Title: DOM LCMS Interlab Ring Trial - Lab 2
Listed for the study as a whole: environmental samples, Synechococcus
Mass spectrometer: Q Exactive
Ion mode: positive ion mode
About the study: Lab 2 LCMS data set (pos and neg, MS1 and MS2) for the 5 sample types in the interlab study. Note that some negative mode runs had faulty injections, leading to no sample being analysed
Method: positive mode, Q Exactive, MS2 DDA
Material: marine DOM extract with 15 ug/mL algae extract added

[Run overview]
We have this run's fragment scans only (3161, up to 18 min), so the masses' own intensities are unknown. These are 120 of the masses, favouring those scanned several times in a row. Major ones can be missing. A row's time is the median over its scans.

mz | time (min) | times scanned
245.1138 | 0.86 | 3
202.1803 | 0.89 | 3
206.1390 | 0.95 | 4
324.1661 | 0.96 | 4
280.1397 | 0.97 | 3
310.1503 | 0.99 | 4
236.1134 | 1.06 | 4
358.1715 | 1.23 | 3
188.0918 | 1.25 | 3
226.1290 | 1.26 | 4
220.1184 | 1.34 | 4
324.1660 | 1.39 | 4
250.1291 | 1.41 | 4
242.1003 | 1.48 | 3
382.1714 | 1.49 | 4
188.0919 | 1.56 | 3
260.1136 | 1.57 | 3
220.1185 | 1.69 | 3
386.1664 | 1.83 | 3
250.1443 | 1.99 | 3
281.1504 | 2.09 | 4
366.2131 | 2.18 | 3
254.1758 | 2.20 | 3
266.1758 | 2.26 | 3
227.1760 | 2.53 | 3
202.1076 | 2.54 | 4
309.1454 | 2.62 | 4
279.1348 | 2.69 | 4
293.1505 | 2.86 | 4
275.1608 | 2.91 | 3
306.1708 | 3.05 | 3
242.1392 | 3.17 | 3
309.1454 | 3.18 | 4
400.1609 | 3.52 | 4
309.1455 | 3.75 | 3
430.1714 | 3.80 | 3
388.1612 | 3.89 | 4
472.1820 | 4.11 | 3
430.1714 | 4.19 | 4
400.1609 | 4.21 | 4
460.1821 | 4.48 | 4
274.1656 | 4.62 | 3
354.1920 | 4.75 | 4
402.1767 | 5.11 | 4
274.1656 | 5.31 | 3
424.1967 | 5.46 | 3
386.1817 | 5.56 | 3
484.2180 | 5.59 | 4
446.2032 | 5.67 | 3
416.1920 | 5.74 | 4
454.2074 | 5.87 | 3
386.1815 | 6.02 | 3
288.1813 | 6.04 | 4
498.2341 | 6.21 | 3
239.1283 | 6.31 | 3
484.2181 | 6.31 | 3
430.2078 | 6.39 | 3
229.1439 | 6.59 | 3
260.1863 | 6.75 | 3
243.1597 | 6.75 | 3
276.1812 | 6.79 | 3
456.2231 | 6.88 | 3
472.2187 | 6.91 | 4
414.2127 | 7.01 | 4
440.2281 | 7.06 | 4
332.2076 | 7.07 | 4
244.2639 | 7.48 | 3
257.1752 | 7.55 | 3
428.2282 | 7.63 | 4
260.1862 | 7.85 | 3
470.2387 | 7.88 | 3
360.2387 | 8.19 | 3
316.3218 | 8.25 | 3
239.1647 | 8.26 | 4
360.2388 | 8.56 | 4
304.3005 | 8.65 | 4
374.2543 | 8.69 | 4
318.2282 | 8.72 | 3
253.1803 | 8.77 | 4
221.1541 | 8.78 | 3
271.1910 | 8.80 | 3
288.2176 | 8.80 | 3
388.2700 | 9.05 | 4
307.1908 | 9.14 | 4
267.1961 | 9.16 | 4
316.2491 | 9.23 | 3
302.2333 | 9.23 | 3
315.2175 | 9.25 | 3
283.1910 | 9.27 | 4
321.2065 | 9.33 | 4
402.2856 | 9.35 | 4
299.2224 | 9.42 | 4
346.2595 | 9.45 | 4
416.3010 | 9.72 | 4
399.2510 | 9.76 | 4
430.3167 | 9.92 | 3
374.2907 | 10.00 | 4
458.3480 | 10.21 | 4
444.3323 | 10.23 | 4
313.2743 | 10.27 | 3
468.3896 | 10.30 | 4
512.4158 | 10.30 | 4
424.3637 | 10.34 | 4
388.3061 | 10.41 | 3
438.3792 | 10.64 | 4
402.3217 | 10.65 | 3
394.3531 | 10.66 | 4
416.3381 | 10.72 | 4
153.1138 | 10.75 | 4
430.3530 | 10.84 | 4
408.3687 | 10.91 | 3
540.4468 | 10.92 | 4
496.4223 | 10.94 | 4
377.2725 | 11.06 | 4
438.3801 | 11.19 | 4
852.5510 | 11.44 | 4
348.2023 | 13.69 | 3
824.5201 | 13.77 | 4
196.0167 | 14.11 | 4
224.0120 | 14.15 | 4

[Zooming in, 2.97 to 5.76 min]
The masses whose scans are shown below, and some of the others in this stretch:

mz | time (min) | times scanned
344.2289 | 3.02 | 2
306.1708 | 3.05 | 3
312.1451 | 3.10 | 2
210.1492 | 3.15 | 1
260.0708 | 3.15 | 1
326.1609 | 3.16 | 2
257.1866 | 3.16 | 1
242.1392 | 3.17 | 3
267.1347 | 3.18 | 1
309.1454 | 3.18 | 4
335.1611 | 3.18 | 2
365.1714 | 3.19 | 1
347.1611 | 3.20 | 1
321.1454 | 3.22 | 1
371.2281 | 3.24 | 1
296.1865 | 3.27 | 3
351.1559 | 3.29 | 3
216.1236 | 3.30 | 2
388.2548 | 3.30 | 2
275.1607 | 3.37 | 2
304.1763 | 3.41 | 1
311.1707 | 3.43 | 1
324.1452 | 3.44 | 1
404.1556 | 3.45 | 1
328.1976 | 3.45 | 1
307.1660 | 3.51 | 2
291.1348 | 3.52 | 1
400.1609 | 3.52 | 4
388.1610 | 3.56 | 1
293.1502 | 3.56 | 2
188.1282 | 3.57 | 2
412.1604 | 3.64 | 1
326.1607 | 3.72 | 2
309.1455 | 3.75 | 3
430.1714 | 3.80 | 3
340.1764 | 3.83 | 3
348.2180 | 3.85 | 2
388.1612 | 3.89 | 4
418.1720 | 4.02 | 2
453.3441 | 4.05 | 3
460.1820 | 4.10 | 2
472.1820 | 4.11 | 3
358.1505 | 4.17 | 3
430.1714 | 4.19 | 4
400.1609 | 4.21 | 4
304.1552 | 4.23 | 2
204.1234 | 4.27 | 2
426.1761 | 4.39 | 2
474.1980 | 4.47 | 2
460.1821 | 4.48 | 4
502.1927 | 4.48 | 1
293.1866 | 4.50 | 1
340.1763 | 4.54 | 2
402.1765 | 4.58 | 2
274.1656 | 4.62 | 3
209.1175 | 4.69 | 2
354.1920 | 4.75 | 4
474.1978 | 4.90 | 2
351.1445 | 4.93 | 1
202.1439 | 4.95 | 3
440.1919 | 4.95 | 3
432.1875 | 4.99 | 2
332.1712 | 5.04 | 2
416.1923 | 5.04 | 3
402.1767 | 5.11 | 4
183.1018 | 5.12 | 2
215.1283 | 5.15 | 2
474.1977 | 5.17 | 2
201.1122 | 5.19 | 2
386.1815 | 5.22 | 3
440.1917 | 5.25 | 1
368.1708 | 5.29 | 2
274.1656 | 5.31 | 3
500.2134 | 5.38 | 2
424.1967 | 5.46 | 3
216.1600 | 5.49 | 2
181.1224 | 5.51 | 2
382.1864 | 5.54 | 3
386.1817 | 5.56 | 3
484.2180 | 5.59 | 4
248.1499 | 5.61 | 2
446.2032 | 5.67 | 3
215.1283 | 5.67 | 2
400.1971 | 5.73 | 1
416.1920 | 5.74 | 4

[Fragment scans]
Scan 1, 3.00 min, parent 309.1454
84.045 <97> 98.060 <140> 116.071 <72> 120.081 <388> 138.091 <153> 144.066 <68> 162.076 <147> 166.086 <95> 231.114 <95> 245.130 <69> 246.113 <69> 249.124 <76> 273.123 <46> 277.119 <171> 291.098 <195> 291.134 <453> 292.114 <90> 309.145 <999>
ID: C15H21N2O5+; most likely C15H20N2O5 as [M+H]+. No structure assigned. Confidence 0.70.
Peak formulas, by exact mass:
- 84.045 C4H6NO+
- 98.060 C5H8NO+
- 116.071 C5H10NO2+
- 120.081 C8H10N+
- 138.091 C8H12NO+
- 144.066 C6H10NO3+
- 162.076 C6H12NO4+
- 166.086 C9H12NO2+
- 246.113 C14H16NO3+
- 249.124 C13H17N2O3+
- 273.123 C15H17N2O3+
- 277.119 C14H17N2O4+
- 291.134 C15H19N2O4+
- 309.145 C15H21N2O5+ precursor

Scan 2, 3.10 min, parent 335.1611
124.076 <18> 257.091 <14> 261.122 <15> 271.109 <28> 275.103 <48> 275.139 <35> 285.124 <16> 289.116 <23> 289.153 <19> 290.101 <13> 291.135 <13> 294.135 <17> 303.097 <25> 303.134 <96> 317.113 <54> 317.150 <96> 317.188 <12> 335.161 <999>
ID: Ion formula C17H23N2O5+; adduct and structure open. Confidence 0.98.
Peak formulas, by exact mass:
- 124.076 C7H10NO+
- 271.109 C15H15N2O3+
- 275.103 C14H15N2O4+
- 275.139 C15H19N2O3+
- 285.124 C16H17N2O3+
- 291.135 C15H19N2O4+
- 294.135 C15H20NO5+
- 303.134 C16H19N2O4+
- 317.150 C17H21N2O4+
- 335.161 C17H23N2O5+ precursor

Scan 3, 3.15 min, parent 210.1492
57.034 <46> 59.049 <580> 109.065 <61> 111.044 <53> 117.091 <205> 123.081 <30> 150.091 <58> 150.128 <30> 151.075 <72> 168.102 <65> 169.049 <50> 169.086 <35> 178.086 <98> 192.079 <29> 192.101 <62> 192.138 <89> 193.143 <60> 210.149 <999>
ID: Ion formula C12H20NO2+; adduct and structure open. Confidence 0.96.
Peak formulas, by exact mass:
- 57.034 C3H5O+
- 59.049 C3H7O+
- 109.065 C7H9O+
- 111.044 C6H7O2+
- 117.091 C6H13O2+
- 150.091 C9H12NO+
- 150.128 C10H16N+
- 151.075 C9H11O2+
- 168.102 C9H14NO2+
- 192.138 C12H18NO+
- 210.149 C12H20NO2+ precursor

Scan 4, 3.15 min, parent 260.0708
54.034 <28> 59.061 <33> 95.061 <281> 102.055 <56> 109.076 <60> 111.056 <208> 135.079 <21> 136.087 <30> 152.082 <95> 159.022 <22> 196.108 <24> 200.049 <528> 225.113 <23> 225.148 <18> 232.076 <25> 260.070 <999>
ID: C9H14N3O4S+; most likely C9H13N3O4S as [M+H]+. No structure assigned. Confidence 0.94. Class: Carboxylic acids and derivatives.
Peak formulas, by exact mass:
- 54.034 C3H4N+
- 59.061 C2H7N2+
- 95.061 C5H7N2+
- 102.055 C4H8NO2+
- 109.076 C6H9N2+
- 111.056 C5H7N2O+
- 136.087 C7H10N3+
- 152.082 C7H10N3O+
- 159.022 C5H7N2O2S+
- 196.108 C9H14N3O2+
- 200.049 C7H10N3O2S+
- 232.076 C8H14N3O3S+
- 260.070 C9H14N3O4S+ precursor

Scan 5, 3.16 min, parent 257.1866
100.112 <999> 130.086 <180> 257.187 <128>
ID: C13H25N2O3+; most likely C13H24N2O3 as [M+H]+. No structure assigned. Confidence 0.74.
Peak formulas, by exact mass:
- 100.112 C6H14N+
- 130.086 C6H12NO2+
- 257.187 C13H25N2O3+ precursor
Ranked candidates for C13H24N2O3 [M+H]+:
- CCC(C)C(NC)C(=O)N1CCCC1C(=O)OC (in silico) 0.12
- something else 0.88

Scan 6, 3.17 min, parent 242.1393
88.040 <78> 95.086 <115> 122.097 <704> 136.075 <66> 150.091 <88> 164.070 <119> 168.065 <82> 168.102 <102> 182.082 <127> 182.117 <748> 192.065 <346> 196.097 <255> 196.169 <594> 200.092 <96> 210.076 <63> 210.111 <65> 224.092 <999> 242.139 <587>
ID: C12H20NO4+; most likely C12H19NO4 as [M+H]+. No structure assigned. Confidence 0.86.
Peak formulas, by exact mass:
- 88.040 C3H6NO2+
- 95.086 C7H11+
- 122.097 C8H12N+
- 136.075 C8H10NO+
- 150.091 C9H12NO+
- 164.070 C9H10NO2+
- 168.065 C8H10NO3+
- 168.102 C9H14NO2+
- 182.082 C9H12NO3+
- 182.117 C10H16NO2+
- 196.097 C10H14NO3+
- 200.092 C9H14NO4+
- 242.139 C12H20NO4+ precursor

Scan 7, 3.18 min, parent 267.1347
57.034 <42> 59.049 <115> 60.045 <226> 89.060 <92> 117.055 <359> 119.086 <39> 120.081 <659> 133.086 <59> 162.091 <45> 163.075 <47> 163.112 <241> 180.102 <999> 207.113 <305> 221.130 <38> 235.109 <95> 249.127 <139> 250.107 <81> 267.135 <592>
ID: Ion formula C13H19N2O4+; adduct and structure open. Confidence 1.00. Class: Carboxylic acids and derivatives.
Peak formulas, by exact mass:
- 57.034 C3H5O+
- 59.049 C3H7O+
- 60.045 C2H6NO+
- 89.060 C4H9O2+
- 117.055 C5H9O3+
- 120.081 C8H10N+
- 133.086 C6H13O3+
- 162.091 C10H12NO+
- 163.075 C10H11O2+
- 163.112 C11H15O+
- 180.102 C10H14NO2+
- 207.113 C11H15N2O2+
- 250.107 C13H16NO4+
- 267.135 C13H19N2O4+ precursor

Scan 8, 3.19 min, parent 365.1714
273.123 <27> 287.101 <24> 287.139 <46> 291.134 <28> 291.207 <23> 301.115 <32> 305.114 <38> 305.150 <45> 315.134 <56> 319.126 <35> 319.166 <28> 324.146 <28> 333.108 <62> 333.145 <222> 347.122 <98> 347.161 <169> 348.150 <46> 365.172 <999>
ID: Ion formula C18H25N2O6+; adduct and structure open. Confidence 0.98.
Peak formulas, by exact mass:
- 273.123 C15H17N2O3+
- 287.139 C16H19N2O3+
- 291.134 C15H19N2O4+
- 305.114 C15H17N2O5+
- 305.150 C16H21N2O4+
- 315.134 C17H19N2O4+
- 319.166 C17H23N2O4+
- 324.146 C16H22NO6+
- 333.145 C17H21N2O5+
- 347.161 C18H23N2O5+
- 365.172 C18H25N2O6+ precursor

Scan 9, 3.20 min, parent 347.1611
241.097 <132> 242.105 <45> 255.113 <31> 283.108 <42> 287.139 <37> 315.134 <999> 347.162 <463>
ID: Ion formula C18H23N2O5+; adduct and structure open. Confidence 1.00.
Peak formulas, by exact mass:
- 241.097 C14H13N2O2+
- 283.108 C16H15N2O3+
- 315.134 C17H19N2O4+
- 347.162 C18H23N2O5+ precursor

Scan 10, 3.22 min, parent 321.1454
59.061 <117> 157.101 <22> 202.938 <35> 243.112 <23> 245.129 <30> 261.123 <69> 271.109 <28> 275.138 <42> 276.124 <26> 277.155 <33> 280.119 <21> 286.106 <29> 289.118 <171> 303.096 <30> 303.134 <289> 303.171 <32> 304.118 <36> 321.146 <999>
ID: Ion formula probably C16H21N2O5+. Confidence 0.72.
Peak formulas, by exact mass:
- 59.061 C2H7N2+
- 157.101 C12H13+
- 245.129 C14H17N2O2+
- 261.123 C14H17N2O3+
- 271.109 C15H15N2O3+
- 275.138 C15H19N2O3+
- 276.124 C15H18NO4+
- 277.155 C15H21N2O3+
- 280.119 C14H18NO5+
- 289.118 C15H17N2O4+
- 303.134 C16H19N2O4+
- 304.118 C16H18NO5+
- 321.146 C16H21N2O5+ precursor
Ranked candidates for C16H22N2O6 [M+H-H2O]+:
- Pyriferine b, C=C1CCC(OC)C(=O)C1=C(O)C1(C)NC(=O)CCC(N)C(=O)O1 0.19
- something else 0.81

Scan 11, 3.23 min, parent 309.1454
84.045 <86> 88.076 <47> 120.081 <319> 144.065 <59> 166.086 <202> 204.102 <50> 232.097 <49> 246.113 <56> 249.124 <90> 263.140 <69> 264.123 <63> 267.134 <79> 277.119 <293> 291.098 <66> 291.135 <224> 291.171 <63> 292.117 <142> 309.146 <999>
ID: C15H21N2O5+; most likely C15H20N2O5 as [M+H]+. No structure assigned. Confidence 0.89. Class: Carboxylic acids and derivatives.
Peak formulas, by exact mass:
- 84.045 C4H6NO+
- 88.076 C4H10NO+
- 120.081 C8H10N+
- 144.065 C6H10NO3+
- 166.086 C9H12NO2+
- 204.102 C12H14NO2+
- 232.097 C13H14NO3+
- 246.113 C14H16NO3+
- 249.124 C13H17N2O3+
- 263.140 C14H19N2O3+
- 264.123 C14H18NO4+
- 267.134 C13H19N2O4+
- 277.119 C14H17N2O4+
- 291.135 C15H19N2O4+
- 309.146 C15H21N2O5+ precursor

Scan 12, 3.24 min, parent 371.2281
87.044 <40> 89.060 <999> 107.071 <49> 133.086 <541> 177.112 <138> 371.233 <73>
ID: Ion formula C16H35O9+; adduct and structure open. Confidence 0.99. Class: Organooxygen compounds.
Peak formulas, by exact mass:
- 87.044 C4H7O2+
- 89.060 C4H9O2+
- 107.071 C4H11O3+
- 133.086 C6H13O3+
- 177.112 C8H17O4+

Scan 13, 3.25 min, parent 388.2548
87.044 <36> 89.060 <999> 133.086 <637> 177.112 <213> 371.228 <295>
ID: Best structure, with high confidence: Octaethylene glycol, OCCOCCOCCOCCOCCOCCOCCOCCO (C16H34O9, [M+NH4]+). Confidence 0.91. Class: Organooxygen compounds.
Peak formulas, by exact mass:
- 89.060 C4H9O2+ from *CCOCCO
- 133.086 C6H13O3+ from *CCOCCOCCO
- 177.112 C8H17O4+ from *CCOCCOCCOCCO
- 371.228 C16H35O9+
Ranked candidates for C16H34O9 [M+NH4]+:
- Octaethylene glycol, OCCOCCOCCOCCOCCOCCOCCOCCO 0.91
- something else 0.09

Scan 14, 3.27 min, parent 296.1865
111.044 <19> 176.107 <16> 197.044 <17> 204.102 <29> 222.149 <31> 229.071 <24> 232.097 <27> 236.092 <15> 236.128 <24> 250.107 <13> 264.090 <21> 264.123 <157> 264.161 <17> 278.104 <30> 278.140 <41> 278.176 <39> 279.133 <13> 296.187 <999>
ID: Ion formula probably C16H26NO4+. This scan alone may not settle the call.

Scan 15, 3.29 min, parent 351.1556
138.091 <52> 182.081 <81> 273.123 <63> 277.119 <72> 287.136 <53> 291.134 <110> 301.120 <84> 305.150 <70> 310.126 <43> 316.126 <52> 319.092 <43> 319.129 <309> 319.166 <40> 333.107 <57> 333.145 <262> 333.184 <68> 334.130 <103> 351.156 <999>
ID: Ion formula probably C17H23N2O6+. This scan alone may not settle the call. Confidence 0.75.
Peak formulas, by exact mass:
- 138.091 C8H12NO+
- 182.081 C9H12NO3+
- 273.123 C15H17N2O3+
- 277.119 C14H17N2O4+
- 287.136 C13H21NO6+•
- 291.134 C15H19N2O4+
- 301.120 C16H17N2O4+
- 305.150 C16H21N2O4+
- 319.129 C16H19N2O5+
- 333.145 C17H21N2O5+
- 351.156 C17H23N2O6+ precursor

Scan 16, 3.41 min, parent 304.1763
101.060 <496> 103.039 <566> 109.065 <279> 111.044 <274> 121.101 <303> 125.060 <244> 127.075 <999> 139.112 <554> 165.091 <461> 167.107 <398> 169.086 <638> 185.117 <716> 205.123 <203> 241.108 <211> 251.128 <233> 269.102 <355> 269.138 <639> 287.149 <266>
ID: Ion formula C14H26NO6+; adduct and structure open. Confidence 1.00.
Peak formulas, by exact mass:
- 101.060 C5H9O2+
- 103.039 C4H7O3+
- 109.065 C7H9O+
- 111.044 C6H7O2+
- 121.101 C9H13+
- 125.060 C7H9O2+
- 127.075 C7H11O2+
- 139.112 C9H15O+
- 165.091 C10H13O2+
- 167.107 C10H15O2+
- 169.086 C9H13O3+
- 185.117 C10H17O3+
- 205.123 C13H17O2+
- 241.108 C12H17O5+
- 251.128 C14H19O4+
- 269.138 C14H21O5+
- 287.149 C14H23O6+

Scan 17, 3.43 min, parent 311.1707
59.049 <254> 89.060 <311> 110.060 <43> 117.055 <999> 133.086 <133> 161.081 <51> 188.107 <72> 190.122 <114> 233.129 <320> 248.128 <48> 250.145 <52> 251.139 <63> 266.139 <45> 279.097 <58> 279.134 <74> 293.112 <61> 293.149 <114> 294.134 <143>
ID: C13H27O8+; most likely C13H26O8 as [M+H]+. No structure assigned. Confidence 0.90.
Peak formulas, by exact mass:
- 59.049 C3H7O+
- 89.060 C4H9O2+
- 117.055 C5H9O3+
- 133.086 C6H13O3+
- 161.081 C7H13O4+
Ranked candidates for C13H26O8 [M+H]+:
- COC(=O)COCCOCCOCCOCCOCCO 0.18
- something else 0.82

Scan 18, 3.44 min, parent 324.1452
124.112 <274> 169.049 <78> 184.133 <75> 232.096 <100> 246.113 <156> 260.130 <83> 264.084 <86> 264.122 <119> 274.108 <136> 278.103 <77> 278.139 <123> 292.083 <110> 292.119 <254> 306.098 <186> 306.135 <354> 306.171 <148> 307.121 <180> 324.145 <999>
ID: Ion formula C16H22NO6+; adduct and structure open. Confidence 0.99.
Peak formulas, by exact mass:
- 124.112 C8H14N+
- 169.049 C8H9O4+
- 184.133 C10H18NO2+
- 232.096 C13H14NO3+
- 246.113 C14H16NO3+
- 274.108 C15H16NO4+
- 278.103 C14H16NO5+
- 278.139 C15H20NO4+
- 292.119 C15H18NO5+
- 306.135 C16H20NO5+
- 324.145 C16H22NO6+ precursor

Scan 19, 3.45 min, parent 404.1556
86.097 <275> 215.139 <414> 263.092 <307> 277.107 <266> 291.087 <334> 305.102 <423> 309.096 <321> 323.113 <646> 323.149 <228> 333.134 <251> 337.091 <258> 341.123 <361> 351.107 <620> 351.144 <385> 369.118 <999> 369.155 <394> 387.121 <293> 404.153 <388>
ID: Ion formula C17H26NO10+; adduct and structure open. Confidence 0.99.
Peak formulas, by exact mass:
- 263.092 C14H15O5+
- 277.107 C15H17O5+
- 291.087 C15H15O6+
- 305.102 C16H17O6+
- 309.096 C15H17O7+
- 323.113 C16H19O7+
- 337.091 C16H17O8+
- 341.123 C16H21O8+
- 351.107 C17H19O8+
- 369.118 C17H21O9+
- 404.153 C17H26NO10+ precursor

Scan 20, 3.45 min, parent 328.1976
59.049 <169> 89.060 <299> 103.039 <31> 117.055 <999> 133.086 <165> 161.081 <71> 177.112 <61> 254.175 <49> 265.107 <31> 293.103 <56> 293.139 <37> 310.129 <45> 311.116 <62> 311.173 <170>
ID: Appears at about the same time as scan 17, and the two masses fit one molecule, C13H26O8, as [M+H]+ there and [M+NH4]+ here. [M+NH4]+ of C13H26O8; a weak lead is COC(=O)COCCOCCOCCOCCOCCO or something close to it. Confidence 0.52.
Peak formulas, by exact mass:
- 59.049 C3H7O+
- 89.060 C4H9O2+
- 117.055 C5H9O3+
- 133.086 C6H13O3+
- 161.081 C7H13O4+
- 177.112 C8H17O4+
Ranked candidates for C13H26O8 [M+NH4]+:
- COC(=O)COCCOCCOCCOCCOCCO 0.24
- something else 0.76

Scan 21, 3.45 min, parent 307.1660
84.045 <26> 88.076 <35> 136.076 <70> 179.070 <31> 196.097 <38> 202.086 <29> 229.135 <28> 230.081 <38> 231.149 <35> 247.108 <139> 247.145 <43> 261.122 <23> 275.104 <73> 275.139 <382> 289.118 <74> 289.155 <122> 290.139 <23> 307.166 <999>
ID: Ion formula C16H23N2O4+; adduct and structure open. Confidence 0.91.
Peak formulas, by exact mass:
- 84.045 C4H6NO+
- 88.076 C4H10NO+
- 136.076 C8H10NO+
- 179.070 C10H11O3+
- 196.097 C10H14NO3+
- 202.086 C12H12NO2+
- 230.081 C13H12NO3+
- 231.149 C14H19N2O+
- 247.108 C13H15N2O3+
- 247.145 C14H19N2O2+
- 275.139 C15H19N2O3+
- 289.155 C16H21N2O3+
- 290.139 C16H20NO4+
- 307.166 C16H23N2O4+ precursor

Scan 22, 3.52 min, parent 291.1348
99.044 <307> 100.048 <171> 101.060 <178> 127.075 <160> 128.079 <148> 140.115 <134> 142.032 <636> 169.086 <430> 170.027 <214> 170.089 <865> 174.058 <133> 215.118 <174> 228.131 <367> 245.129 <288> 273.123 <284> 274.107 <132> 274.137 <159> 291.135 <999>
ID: Ion formula probably C15H19N2O4+. This scan alone may not settle the call.

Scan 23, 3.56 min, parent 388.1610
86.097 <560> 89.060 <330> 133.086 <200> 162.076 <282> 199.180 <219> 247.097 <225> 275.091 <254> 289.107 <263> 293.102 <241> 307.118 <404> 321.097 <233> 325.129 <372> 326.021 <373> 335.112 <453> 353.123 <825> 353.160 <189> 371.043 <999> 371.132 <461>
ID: Ion formula C17H26NO9+; adduct and structure open. Confidence 1.00. Class: Prenol lipids.
Peak formulas, by exact mass:
- 89.060 C4H9O2+
- 133.086 C6H13O3+
- 162.076 C6H12NO4+
- 247.097 C14H15O4+
- 275.091 C15H15O5+
- 289.107 C16H17O5+
- 293.102 C15H17O6+
- 307.118 C16H19O6+
- 321.097 C16H17O7+
- 325.129 C16H21O7+
- 335.112 C17H19O7+
- 353.123 C17H21O8+

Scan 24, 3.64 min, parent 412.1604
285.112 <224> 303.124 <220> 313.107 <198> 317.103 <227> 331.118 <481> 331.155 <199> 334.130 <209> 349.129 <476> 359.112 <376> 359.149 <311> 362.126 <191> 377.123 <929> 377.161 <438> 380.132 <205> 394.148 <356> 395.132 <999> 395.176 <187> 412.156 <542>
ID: Neutral losses: H2O + NH3 to 377.123. No formula scored well. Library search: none.

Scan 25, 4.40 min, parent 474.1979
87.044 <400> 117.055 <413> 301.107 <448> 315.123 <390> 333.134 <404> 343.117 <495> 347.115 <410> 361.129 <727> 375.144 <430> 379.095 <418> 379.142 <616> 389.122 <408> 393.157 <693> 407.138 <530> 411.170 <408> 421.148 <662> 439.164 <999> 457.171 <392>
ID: C21H32NO11+; most likely C21H28O11 as [M+NH4]+. No structure assigned.

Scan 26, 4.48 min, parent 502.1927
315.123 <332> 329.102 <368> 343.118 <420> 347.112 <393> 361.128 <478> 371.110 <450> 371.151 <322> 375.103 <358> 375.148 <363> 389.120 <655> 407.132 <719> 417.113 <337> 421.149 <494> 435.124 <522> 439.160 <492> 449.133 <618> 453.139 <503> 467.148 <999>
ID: C22H32NO12+; most likely C22H28O12 as [M+NH4]+. No structure assigned.

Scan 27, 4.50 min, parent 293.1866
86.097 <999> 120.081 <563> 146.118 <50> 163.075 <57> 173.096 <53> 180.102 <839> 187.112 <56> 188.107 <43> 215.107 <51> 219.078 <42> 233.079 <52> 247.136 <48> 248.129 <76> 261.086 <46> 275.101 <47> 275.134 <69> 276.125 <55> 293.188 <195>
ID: [M+H]+ of C16H24N2O3; a weak lead is COC(=O)C(Cc1ccccc1)NC(=O)C(N)CC(C)C or something close to it. Confidence 0.52. Class: Carboxylic acids and derivatives.
Peak formulas, by exact mass:
- 86.097 C5H12N+
- 120.081 C8H10N+
- 146.118 C7H16NO2+
- 163.075 C10H11O2+
- 173.096 C12H13O+
- 180.102 C10H14NO2+
- 187.112 C13H15O+
- 188.107 C12H14NO+
- 215.107 C14H15O2+
- 248.129 C14H18NO3+
- 293.188 C16H25N2O3+ precursor
Ranked candidates for C16H24N2O3 [M+H]+:
- COC(=O)C(Cc1ccccc1)NC(=O)C(N)CC(C)C 0.39
- something else 0.61

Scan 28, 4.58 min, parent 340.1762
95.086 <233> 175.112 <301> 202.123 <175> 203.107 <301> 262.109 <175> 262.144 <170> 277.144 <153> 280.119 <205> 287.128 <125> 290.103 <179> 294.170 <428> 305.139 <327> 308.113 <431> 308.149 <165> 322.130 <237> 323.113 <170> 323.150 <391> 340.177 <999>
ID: Ion formula C17H26NO6+; adduct and structure open. Confidence 1.00.
Peak formulas, by exact mass:
- 95.086 C7H11+
- 175.112 C12H15O+
- 202.123 C13H16NO+
- 203.107 C13H15O2+
- 262.109 C14H16NO4+
- 262.144 C15H20NO3+
- 277.144 C16H21O4+
- 280.119 C14H18NO5+
- 287.128 C17H19O4+
- 294.170 C16H24NO4+
- 305.139 C17H21O5+
- 308.149 C16H22NO5+
- 323.150 C17H23O6+
- 340.177 C17H26NO6+ precursor

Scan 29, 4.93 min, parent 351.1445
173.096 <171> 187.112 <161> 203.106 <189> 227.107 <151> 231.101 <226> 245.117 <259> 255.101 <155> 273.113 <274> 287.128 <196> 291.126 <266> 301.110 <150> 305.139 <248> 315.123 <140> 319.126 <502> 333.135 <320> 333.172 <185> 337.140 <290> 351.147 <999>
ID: Neutral losses: H2O to 333.135, 2 H2O to 315.123, CH2O2 to 305.139, CH2O2 + H2O to 287.128. No formula scored well. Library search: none.

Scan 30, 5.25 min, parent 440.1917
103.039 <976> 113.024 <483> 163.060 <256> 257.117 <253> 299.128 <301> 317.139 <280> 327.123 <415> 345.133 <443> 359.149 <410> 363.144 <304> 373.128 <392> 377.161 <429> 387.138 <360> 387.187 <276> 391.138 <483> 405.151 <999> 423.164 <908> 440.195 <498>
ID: C21H30NO9+; most likely C21H26O9 as [M+NH4]+. No structure assigned. Confidence 0.93.
Peak formulas, by exact mass:
- 103.039 C4H7O3+
- 113.024 C5H5O3+
- 163.060 C6H11O5+
- 257.117 C16H17O3+
- 299.128 C18H19O4+
- 317.139 C18H21O5+
- 327.123 C19H19O5+
- 345.133 C19H21O6+
- 359.149 C20H23O6+
- 363.144 C19H23O7+
- 373.128 C20H21O7+
- 377.161 C20H25O7+
- 391.138 C20H23O8+
- 423.164 C21H27O9+
- 440.195 C21H30NO9+ precursor

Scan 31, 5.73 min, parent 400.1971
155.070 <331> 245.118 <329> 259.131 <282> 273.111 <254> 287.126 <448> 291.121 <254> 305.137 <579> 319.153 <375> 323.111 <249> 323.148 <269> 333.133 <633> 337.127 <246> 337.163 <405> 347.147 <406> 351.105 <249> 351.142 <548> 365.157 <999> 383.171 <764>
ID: Ion formula probably C19H30NO8+. This ion alone may not settle the call.

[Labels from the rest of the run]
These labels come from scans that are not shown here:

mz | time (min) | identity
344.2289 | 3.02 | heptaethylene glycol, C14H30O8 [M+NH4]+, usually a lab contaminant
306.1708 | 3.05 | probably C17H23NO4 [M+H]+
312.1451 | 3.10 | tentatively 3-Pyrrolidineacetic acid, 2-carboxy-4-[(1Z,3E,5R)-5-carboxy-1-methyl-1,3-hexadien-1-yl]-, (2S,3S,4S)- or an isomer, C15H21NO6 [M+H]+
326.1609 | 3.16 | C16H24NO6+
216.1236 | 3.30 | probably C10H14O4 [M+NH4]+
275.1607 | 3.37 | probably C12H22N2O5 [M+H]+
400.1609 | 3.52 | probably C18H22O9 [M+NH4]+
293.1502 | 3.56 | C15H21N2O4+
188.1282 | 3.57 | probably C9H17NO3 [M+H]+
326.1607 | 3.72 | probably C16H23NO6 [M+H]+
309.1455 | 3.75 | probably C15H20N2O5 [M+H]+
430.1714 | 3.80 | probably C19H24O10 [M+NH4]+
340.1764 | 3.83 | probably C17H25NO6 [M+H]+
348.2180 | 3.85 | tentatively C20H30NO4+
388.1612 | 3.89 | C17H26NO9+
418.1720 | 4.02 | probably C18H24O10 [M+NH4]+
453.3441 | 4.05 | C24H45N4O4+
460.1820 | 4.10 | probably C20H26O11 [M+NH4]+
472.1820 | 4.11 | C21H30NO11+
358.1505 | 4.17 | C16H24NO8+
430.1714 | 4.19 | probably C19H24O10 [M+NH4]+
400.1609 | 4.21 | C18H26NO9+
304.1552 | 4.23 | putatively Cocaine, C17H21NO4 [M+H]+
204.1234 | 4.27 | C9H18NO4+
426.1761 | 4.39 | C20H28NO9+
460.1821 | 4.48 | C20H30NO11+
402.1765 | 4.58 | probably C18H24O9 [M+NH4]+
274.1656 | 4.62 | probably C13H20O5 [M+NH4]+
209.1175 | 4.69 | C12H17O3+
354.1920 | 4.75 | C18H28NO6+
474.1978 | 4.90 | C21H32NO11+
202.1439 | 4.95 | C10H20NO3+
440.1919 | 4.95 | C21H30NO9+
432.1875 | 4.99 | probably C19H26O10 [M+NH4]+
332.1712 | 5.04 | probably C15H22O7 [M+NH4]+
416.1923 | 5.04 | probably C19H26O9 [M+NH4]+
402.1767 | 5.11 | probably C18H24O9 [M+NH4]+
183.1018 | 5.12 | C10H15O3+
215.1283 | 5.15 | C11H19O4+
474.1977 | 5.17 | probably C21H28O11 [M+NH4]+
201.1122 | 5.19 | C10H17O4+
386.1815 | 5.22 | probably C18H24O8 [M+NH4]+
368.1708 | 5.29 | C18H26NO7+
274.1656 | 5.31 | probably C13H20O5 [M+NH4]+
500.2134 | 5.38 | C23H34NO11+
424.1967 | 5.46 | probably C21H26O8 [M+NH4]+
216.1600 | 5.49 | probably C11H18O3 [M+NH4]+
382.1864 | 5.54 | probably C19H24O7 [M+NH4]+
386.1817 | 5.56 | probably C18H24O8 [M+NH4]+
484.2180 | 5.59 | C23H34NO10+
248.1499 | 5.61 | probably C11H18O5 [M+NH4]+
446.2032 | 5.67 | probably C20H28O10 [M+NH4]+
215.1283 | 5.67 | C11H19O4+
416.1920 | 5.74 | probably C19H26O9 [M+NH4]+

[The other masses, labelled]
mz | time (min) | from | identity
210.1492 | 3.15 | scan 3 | C12H20NO2+
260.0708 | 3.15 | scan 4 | probably C9H13N3O4S [M+H]+
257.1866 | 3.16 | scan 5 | probably C13H24N2O3 [M+H]+
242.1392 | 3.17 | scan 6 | probably C12H19NO4 [M+H]+
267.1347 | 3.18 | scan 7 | C13H19N2O4+
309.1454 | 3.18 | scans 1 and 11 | probably C15H20N2O5 [M+H]+
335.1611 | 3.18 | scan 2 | C17H23N2O5+
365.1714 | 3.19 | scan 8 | C18H25N2O6+
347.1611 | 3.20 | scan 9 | C18H23N2O5+
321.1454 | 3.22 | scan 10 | tentatively C16H21N2O5+
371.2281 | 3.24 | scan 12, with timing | probably [M+H]+ of the molecule that gives 388.2548 (Octaethylene glycol), usually a lab contaminant
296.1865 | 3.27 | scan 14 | tentatively C16H26NO4+
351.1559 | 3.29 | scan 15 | tentatively C17H23N2O6+
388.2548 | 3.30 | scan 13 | Octaethylene glycol, C16H34O9 [M+NH4]+, usually a lab contaminant
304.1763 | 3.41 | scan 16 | C14H26NO6+
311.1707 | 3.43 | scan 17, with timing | probably [M+H]+ of the molecule that gives 328.1976 (tentatively COC(=O)COCCOCCOCCOCCOCCO or an isomer), usually a lab contaminant
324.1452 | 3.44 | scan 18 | C16H22NO6+
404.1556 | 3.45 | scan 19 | C17H26NO10+
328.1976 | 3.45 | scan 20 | tentatively COC(=O)COCCOCCOCCOCCOCCO or an isomer, C13H26O8 [M+NH4]+, usually a lab contaminant
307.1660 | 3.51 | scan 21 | C16H23N2O4+
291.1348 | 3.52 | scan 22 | tentatively C15H19N2O4+
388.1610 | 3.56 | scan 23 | C17H26NO9+
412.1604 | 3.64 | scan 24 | unassigned
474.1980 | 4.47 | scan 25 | probably C21H28O11 [M+NH4]+
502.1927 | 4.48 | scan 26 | probably C22H28O12 [M+NH4]+
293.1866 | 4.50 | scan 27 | tentatively COC(=O)C(Cc1ccccc1)NC(=O)C(N)CC(C)C or an isomer, C16H24N2O3 [M+H]+
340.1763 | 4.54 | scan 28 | C17H26NO6+
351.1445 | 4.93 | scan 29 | unassigned
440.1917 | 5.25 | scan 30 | probably C21H26O9 [M+NH4]+
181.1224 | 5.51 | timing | probably [M+H-H2O]+ of the molecule that gives 216.1600 (C11H18O3)
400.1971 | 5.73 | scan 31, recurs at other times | tentatively C19H30NO8+ (perhaps background, or a peak's tail)

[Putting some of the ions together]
- At 3.30 min, 2 masses probably come from one molecule, Octaethylene glycol (C16H34O9), usually a lab contaminant: 388.2548 [M+NH4]+ and 371.2281 [M+H]+.
- At 3.45 min, 2 masses probably come from one molecule, tentatively COC(=O)COCCOCCOCCOCCOCCO or an isomer (C13H26O8), usually a lab contaminant: 328.1976 [M+NH4]+ and 311.1707 [M+H]+.
- At 5.49 min, 2 masses probably come from one molecule, C11H18O3: 216.1600 [M+NH4]+ and 181.1224 [M+H-H2O]+.